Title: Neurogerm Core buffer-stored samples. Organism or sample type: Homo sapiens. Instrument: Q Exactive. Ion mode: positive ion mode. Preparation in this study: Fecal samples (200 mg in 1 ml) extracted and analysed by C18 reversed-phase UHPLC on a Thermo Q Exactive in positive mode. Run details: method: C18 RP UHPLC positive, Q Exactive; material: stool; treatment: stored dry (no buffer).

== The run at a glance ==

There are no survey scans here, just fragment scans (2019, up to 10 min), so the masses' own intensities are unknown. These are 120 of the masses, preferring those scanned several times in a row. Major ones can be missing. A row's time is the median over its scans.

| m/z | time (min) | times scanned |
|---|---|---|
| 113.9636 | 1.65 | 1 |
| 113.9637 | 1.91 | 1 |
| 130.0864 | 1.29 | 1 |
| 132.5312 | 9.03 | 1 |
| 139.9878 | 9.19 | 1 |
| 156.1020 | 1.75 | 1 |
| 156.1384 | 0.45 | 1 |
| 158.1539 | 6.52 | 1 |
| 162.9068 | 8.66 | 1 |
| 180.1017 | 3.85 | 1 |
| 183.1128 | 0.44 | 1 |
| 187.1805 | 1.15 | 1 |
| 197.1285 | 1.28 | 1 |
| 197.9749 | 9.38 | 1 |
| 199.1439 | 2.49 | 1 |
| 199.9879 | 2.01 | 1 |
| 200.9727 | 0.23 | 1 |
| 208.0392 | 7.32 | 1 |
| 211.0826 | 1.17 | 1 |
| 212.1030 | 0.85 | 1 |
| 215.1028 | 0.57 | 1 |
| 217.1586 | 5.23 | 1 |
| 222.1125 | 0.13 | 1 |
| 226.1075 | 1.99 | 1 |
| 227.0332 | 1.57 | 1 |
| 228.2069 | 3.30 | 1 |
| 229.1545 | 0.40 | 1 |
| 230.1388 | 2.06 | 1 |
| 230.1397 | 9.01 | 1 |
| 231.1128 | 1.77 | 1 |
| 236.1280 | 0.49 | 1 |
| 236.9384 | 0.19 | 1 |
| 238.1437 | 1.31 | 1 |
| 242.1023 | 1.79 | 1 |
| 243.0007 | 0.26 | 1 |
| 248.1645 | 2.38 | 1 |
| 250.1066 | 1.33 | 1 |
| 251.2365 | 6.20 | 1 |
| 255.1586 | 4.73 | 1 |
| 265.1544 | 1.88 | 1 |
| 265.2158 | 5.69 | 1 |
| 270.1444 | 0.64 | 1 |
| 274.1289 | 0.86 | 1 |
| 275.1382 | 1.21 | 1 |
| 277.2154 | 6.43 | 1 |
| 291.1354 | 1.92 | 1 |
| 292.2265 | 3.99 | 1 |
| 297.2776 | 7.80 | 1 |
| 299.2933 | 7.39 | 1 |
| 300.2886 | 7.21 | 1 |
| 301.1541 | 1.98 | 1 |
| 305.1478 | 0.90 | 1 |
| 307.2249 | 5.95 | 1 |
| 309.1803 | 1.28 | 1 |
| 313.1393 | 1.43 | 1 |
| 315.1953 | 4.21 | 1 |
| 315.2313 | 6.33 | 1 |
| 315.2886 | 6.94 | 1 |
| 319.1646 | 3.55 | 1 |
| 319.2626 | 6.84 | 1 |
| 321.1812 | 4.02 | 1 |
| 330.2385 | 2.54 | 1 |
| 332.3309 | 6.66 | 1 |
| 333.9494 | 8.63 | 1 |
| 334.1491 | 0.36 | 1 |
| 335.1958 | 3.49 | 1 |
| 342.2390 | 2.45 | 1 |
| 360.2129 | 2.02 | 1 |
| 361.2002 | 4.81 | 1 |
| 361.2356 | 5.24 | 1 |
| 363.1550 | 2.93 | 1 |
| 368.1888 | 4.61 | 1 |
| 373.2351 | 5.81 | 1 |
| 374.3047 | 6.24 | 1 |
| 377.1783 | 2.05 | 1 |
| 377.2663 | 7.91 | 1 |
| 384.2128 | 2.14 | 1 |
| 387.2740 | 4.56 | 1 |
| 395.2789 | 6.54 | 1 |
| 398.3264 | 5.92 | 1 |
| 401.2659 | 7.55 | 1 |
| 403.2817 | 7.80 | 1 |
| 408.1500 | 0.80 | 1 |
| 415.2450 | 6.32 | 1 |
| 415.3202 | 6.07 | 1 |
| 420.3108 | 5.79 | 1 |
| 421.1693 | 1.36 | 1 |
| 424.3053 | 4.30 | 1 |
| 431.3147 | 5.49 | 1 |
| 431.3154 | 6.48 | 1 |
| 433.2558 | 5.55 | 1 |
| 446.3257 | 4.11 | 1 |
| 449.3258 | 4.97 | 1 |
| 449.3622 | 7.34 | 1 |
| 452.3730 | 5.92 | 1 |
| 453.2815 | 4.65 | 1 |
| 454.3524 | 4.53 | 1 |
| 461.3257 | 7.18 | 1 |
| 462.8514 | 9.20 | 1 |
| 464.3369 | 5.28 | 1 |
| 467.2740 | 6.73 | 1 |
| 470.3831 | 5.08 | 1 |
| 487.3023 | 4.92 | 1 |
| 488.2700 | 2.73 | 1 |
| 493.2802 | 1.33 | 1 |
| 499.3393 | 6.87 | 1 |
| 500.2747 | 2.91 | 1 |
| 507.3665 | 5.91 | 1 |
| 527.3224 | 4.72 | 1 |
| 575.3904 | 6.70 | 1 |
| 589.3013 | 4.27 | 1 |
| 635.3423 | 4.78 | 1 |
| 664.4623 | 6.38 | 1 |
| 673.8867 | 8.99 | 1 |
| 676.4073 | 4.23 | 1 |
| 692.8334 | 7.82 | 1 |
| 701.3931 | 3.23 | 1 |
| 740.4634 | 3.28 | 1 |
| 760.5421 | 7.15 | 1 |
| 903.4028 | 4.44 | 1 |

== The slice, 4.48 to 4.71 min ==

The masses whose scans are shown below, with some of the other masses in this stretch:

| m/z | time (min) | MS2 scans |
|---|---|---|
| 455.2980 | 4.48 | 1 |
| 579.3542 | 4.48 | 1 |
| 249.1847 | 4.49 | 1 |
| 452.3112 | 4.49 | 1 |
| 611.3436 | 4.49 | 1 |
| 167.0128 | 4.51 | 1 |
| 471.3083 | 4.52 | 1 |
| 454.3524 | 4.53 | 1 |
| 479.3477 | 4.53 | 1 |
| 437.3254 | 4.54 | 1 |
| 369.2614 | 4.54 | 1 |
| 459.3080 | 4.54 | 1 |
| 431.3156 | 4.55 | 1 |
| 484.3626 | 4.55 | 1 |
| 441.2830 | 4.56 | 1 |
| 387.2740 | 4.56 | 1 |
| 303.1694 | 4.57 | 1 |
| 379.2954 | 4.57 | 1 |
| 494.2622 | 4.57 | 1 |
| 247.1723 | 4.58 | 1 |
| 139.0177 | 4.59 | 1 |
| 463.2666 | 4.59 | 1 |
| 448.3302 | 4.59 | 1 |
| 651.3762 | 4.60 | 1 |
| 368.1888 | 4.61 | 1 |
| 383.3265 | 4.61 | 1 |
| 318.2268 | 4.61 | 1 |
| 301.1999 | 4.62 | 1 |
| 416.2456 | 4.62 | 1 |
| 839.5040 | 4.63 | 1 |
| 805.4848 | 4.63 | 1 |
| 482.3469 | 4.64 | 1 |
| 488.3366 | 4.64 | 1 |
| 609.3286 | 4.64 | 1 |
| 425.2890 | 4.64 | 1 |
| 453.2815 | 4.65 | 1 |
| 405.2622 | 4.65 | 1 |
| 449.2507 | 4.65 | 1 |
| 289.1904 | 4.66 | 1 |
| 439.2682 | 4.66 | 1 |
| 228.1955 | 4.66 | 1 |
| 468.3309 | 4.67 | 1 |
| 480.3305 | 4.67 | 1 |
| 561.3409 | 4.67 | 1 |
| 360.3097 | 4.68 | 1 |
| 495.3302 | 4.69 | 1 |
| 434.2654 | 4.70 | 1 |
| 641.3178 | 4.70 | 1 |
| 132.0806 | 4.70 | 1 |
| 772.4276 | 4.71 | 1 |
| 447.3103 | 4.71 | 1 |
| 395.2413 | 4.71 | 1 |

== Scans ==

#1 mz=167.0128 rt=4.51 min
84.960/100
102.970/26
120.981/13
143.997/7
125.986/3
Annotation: Likely inorganic or metal-containing ion. Confidence 0.80.

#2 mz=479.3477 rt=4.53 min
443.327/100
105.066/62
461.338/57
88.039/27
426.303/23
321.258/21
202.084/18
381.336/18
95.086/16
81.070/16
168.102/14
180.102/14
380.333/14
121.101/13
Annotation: C27H47N2O5+; most likely C27H46N2O5 as [M+H]+. No structure assigned. Confidence 0.78. Likely class: Steroids and steroid derivatives.

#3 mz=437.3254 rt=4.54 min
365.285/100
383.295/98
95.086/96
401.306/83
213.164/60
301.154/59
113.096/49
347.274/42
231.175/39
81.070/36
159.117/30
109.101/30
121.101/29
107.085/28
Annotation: Losses from the precursor: 2 H2O to 401.306, 3 H2O to 383.295. Small ions: 159.117 C12H15+, 121.101 C9H13+, 109.101 C8H13+, 95.086 C7H11+, 81.070 C6H9+. Formula: undetermined. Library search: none.

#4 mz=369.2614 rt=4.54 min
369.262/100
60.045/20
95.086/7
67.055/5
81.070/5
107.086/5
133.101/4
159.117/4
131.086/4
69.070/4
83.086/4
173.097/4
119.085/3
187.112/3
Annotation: Small ions: 107.086 C8H11+, 95.086 C7H11+, 81.070 C6H9+, 67.055 C5H7+, 60.045 C2H6NO+. Formula: undetermined. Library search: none.

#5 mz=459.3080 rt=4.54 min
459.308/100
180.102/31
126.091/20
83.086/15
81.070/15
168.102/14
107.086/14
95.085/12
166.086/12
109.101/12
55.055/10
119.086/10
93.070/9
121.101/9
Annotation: Small ions: 109.101 C8H13+, 107.086 C8H11+, 95.085 C7H11+, 83.086 C6H11+, 81.070 C6H9+. Formula: undetermined. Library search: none.

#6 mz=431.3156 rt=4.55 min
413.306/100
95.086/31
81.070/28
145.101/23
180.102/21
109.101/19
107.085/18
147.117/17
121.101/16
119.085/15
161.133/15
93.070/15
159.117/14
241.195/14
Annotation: The ion is C27H43O4+. Confidence 1.00. Likely class: Steroids and steroid derivatives.

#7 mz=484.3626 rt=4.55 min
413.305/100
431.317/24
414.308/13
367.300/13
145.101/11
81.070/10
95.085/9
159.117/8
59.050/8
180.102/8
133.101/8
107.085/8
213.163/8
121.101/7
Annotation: The ion is C27H50NO6+. Confidence 0.99. Likely class: Steroids and steroid derivatives.

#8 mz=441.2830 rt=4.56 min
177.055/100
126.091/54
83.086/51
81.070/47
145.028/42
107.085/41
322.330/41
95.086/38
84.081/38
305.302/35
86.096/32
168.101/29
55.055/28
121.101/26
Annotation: Small ions: 126.091 C7H12NO+, 107.085 C8H11+, 95.086 C7H11+, 83.086 C6H11+, 81.070 C6H9+. Formula: undetermined. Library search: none.

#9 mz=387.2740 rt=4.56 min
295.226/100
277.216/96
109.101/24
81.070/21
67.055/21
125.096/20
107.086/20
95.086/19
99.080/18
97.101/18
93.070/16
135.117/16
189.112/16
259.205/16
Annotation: C21H39O6+; most likely C21H38O6 as [M+H]+. No structure assigned. Confidence 0.95.

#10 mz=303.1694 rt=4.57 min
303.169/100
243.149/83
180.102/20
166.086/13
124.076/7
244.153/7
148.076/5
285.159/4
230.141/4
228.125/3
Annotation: Losses from the precursor: C2H4O2 to 243.149. Tentatively CCC1=C(C)C(=O)NC1=Cc1[nH]c(C)c(CCC(=O)O)c1C or a related isomer (C17H22N2O3, [M+H]+). Confidence 0.52. Likely class: Tetrapyrroles and derivatives.
Possible structures for C17H22N2O3 [M+H]+ (probability): 0.29 CCC1=C(C)C(=O)NC1=Cc1[nH]c(C)c(CCC(=O)O)c1C; 0.05 CCC1=C(CC)C(=Cc2[nH]cc(CCC(=O)O)c2C)NC1=O; 0.04 CCC1=C(C)C(=O)NC1=Cc1cc(C)c(CCCC(=O)O)[nH]1; 0.62 something else

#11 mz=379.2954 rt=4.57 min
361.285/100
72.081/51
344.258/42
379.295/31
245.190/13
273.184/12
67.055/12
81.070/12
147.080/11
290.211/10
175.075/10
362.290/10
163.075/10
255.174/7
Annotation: C22H39N2O3+; most likely C22H38N2O3 as [M+H]+. No structure assigned. Confidence 0.89.

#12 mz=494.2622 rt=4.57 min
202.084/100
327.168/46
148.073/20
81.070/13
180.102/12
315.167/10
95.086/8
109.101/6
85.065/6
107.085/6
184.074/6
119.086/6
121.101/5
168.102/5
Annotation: Small ions: 109.101 C8H13+, 107.085 C8H11+, 95.086 C7H11+, 85.065 C5H9O+, 81.070 C6H9+. Formula: undetermined. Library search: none.

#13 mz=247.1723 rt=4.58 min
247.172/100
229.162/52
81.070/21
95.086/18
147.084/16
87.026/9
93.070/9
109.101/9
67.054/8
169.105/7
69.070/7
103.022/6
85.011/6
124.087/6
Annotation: Losses from the precursor: H2O to 229.162. Small ions: 69.070 C5H9+. Formula candidates: C13H27O2S+, score 0.91. Top candidate: [M+H]+ of C13H26O2S. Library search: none.

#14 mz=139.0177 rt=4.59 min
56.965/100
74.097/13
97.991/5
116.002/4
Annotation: Likely inorganic or metal-containing ion. Confidence 0.80.

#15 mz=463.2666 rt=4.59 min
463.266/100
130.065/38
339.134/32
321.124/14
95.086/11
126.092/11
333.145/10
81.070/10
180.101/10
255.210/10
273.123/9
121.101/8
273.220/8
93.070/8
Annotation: Small ions: 130.065 C9H8N+, 126.092 C7H12NO+, 121.101 C9H13+, 95.086 C7H11+, 81.070 C6H9+. Often a marker: 130.065 (indole methylene); isomers are possible. Formula: undetermined. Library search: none.

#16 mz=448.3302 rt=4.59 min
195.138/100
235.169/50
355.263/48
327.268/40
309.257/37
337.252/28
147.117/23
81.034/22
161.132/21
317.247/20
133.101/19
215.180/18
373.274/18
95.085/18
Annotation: Small ions: 161.132 C12H17+, 147.117 C11H15+, 133.101 C10H13+, 95.085 C7H11+. Formula: undetermined. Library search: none.

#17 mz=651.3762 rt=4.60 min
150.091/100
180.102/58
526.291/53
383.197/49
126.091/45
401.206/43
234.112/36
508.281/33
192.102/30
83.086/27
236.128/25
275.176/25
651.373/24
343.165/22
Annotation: Small ions: 83.086 C6H11+. Formula: undetermined. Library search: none.

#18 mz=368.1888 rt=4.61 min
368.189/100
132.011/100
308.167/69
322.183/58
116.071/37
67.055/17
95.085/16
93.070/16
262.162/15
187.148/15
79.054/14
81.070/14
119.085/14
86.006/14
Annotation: C19H30NO4S+; most likely C19H29NO4S as [M+H]+. No structure assigned. Confidence 0.91.

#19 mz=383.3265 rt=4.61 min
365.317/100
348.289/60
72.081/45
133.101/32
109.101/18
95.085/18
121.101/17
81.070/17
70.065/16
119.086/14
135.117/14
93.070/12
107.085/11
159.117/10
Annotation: C22H43N2O3+; most likely C22H42N2O3 as [M+H]+. No structure assigned. Confidence 0.95.

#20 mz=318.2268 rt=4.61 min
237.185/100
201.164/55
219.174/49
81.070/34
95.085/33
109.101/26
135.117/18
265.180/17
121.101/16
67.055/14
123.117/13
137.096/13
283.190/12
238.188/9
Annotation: C16H32NO5+; most likely C16H28O5 as [M+NH4]+. No structure assigned. Confidence 0.99.

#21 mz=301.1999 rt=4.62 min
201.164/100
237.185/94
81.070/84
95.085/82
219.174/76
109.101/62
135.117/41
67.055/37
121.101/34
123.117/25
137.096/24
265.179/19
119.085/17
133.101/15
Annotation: Appears at about the same time as scan 20, and together they fit one molecule, C16H28O5, as [M+NH4]+ there and [M+H]+ here. The ion is then C16H29O5+.

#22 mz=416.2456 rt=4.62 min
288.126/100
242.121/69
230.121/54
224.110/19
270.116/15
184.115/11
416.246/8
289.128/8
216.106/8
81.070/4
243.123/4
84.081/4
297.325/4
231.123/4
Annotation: Formula candidates: C21H38NO5S+, score 0.60. Top candidate: [M+H]+ of C21H37NO5S. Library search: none.

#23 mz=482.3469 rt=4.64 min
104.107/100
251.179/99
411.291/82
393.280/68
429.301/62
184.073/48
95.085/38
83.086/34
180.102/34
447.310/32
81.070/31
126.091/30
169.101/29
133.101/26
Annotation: Losses from the precursor: H2O + NH3 to 447.310. Small ions: 169.101 C13H13+, 104.107 C5H14NO+, 95.085 C7H11+, 83.086 C6H11+, 81.070 C6H9+. Often a marker: 104.107 (choline); isomers are possible. Formula candidates: C27H48NO6+, score 0.85. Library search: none.

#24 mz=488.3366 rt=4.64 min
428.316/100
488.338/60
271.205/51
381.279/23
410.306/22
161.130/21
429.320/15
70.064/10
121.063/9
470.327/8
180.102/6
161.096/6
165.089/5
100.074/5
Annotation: C29H46NO5+; most likely C29H45NO5 as [M+H]+. No structure assigned. Confidence 0.94.

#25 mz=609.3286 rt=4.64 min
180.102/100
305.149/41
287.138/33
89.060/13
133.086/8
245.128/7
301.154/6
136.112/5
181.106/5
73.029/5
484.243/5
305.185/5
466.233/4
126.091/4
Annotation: C33H45N4O7+; most likely C33H44N4O7 as [M+H]+. No structure assigned. Confidence 0.70. Likely class: Tetrapyrroles and derivatives.
Possible structures for C33H44N4O7 [M+H]+ (probability): 0.13 CCC1=C(C)C(Cc2[nH]c(Cc3[nH]c(CC4NC(=O)C(C)=C4CCO)c(C)c3CCC(=O)O)c(CCC(=O)O)c2C)NC1=O; 0.87 something else

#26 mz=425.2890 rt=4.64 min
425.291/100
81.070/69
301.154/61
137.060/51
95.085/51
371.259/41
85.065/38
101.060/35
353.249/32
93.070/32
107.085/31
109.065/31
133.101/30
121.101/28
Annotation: Losses from the precursor: 3 H2O to 371.259. C24H41O6+; most likely C24H40O6 as [M+H]+. No structure assigned. Confidence 0.86.

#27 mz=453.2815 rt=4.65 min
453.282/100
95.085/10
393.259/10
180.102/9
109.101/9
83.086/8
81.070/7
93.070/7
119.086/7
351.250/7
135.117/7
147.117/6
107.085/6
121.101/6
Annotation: Losses from the precursor: C2H4O2 to 393.259. Small ions: 109.101 C8H13+, 95.085 C7H11+, 93.070 C7H9+, 83.086 C6H11+, 81.070 C6H9+. Formula: undetermined. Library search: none.

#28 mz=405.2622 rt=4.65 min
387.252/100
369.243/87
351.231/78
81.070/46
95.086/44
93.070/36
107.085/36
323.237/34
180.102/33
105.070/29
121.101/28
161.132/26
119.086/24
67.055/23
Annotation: Losses from the precursor: H2O to 387.252, 2 H2O to 369.243, 3 H2O to 351.231. Small ions: 107.085 C8H11+, 105.070 C8H9+, 95.086 C7H11+, 93.070 C7H9+, 81.070 C6H9+. Formula candidates: C18H38N4O4P+, score 0.08. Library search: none.

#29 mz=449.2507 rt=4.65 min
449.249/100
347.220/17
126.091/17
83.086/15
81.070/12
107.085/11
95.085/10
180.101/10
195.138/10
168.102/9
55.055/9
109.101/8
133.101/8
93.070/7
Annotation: Small ions: 107.085 C8H11+, 95.085 C7H11+, 83.086 C6H11+, 81.070 C6H9+, 55.055 C4H7+. Formula: undetermined. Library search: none.

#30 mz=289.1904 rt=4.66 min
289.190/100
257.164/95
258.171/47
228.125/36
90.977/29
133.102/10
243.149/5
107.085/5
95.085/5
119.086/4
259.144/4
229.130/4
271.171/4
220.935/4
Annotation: Losses from the precursor: CH4O to 257.164. Best ion formula, uncertain: C17H25N2O2+. Confidence 0.79.

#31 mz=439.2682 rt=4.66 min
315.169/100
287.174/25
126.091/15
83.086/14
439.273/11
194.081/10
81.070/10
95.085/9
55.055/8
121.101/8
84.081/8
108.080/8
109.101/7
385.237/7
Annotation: Small ions: 126.091 C7H12NO+, 95.085 C7H11+, 83.086 C6H11+, 81.070 C6H9+, 55.055 C4H7+. Formula: undetermined. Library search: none.

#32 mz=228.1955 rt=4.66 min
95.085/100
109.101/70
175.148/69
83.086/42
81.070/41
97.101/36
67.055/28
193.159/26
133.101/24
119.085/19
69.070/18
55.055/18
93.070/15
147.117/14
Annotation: The ion is C13H26NO2+. Confidence 1.00. Likely class: Fatty Acyls.

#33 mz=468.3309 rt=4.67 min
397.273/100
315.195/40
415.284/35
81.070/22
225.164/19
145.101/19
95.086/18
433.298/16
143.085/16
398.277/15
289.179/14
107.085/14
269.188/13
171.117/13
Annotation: Best ion formula, uncertain: C26H46NO6+. Confidence 0.88. Likely class: Steroids and steroid derivatives.

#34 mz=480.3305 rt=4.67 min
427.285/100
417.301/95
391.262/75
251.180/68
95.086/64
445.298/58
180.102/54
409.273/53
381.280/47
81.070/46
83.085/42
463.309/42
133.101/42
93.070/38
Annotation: The ion is C27H46NO6+. Confidence 1.00. Likely class: Steroids and steroid derivatives.

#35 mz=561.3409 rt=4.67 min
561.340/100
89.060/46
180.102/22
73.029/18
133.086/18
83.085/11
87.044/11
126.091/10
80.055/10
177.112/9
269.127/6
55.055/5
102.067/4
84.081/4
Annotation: Small ions: 133.086 C6H13O3+, 89.060 C4H9O2+, 87.044 C4H7O2+, 83.085 C6H11+, 73.029 C3H5O2+. Often a marker: 133.086 (polyethylene glycol unit), 89.060 (polyethylene glycol unit); isomers are possible. Formula: undetermined. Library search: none.

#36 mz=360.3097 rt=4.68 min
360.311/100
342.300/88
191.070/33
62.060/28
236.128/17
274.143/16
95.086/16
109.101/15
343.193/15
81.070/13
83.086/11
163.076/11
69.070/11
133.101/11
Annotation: Losses from the precursor: H2O to 342.300. Best ion formula, uncertain: C20H42NO4+. Confidence 0.60.
Possible structures for C20H41NO4 [M+H]+ (probability): 0.33 9,10-dihydroxy-N-(2-hydroxyethyl)octadecanamide, CCCCCCCCC(O)C(O)CCCCCCCC(=O)NCCO; 0.67 something else

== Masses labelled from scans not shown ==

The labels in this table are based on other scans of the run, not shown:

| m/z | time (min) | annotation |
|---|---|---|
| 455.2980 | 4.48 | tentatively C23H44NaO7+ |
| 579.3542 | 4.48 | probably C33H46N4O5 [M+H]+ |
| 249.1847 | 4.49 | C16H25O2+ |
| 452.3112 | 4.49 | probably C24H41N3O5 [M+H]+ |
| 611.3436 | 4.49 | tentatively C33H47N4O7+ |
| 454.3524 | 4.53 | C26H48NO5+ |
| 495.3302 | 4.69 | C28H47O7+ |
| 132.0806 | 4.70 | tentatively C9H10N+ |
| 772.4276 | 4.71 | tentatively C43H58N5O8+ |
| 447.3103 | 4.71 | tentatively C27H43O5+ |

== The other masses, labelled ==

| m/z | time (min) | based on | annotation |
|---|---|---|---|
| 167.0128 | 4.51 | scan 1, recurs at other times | probably an inorganic or metal-containing ion (perhaps background, or a peak's tail) |
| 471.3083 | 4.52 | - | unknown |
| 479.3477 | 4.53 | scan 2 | probably C27H46N2O5 [M+H]+ |
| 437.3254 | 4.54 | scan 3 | unknown |
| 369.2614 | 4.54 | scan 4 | unknown |
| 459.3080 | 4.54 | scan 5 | unknown |
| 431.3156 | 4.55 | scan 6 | C27H43O4+ |
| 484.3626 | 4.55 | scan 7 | C27H50NO6+ |
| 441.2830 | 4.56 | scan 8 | unknown |
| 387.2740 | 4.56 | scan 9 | probably C21H38O6 [M+H]+ |
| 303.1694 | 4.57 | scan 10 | tentatively CCC1=C(C)C(=O)NC1=Cc1[nH]c(C)c(CCC(=O)O)c1C or an isomer, C17H22N2O3 [M+H]+ |
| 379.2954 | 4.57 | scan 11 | probably C22H38N2O3 [M+H]+ |
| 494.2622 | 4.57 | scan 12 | unknown |
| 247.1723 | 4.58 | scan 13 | unknown |
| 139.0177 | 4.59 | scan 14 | probably an inorganic or metal-containing ion |
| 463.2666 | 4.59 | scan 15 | unknown |
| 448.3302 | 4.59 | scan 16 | unknown |
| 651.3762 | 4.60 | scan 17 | unknown |
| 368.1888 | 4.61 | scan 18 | probably C19H29NO4S [M+H]+ |
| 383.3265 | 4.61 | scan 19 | probably C22H42N2O3 [M+H]+ |
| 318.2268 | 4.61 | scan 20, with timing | probably [M+NH4]+ of the molecule that gives 301.1999 (C16H28O5) |
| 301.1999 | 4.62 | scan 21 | probably C16H28O5 [M+H]+ |
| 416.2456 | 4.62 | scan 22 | unknown |
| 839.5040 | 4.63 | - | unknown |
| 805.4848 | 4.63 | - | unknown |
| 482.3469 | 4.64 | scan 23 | unknown |
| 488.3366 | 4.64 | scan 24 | probably C29H45NO5 [M+H]+ |
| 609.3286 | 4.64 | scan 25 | probably C33H44N4O7 [M+H]+ |
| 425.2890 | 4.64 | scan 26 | probably C24H40O6 [M+H]+ |
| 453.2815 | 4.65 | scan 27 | unknown |
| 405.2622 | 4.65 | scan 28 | unknown |
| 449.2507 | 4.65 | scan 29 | unknown |
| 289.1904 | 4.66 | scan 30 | tentatively C17H25N2O2+ |
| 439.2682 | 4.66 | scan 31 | unknown |
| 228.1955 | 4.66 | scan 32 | C13H26NO2+ |
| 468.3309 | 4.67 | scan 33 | tentatively C26H46NO6+ |
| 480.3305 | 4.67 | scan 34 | C27H46NO6+ |
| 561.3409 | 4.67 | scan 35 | unknown |
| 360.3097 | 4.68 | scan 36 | tentatively C20H42NO4+ |
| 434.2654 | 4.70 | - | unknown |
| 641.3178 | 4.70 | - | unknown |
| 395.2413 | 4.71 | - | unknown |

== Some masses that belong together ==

- At 4.62 min, 2 masses probably come from one molecule, C16H28O5: 301.1999 [M+H]+ and 318.2268 [M+NH4]+.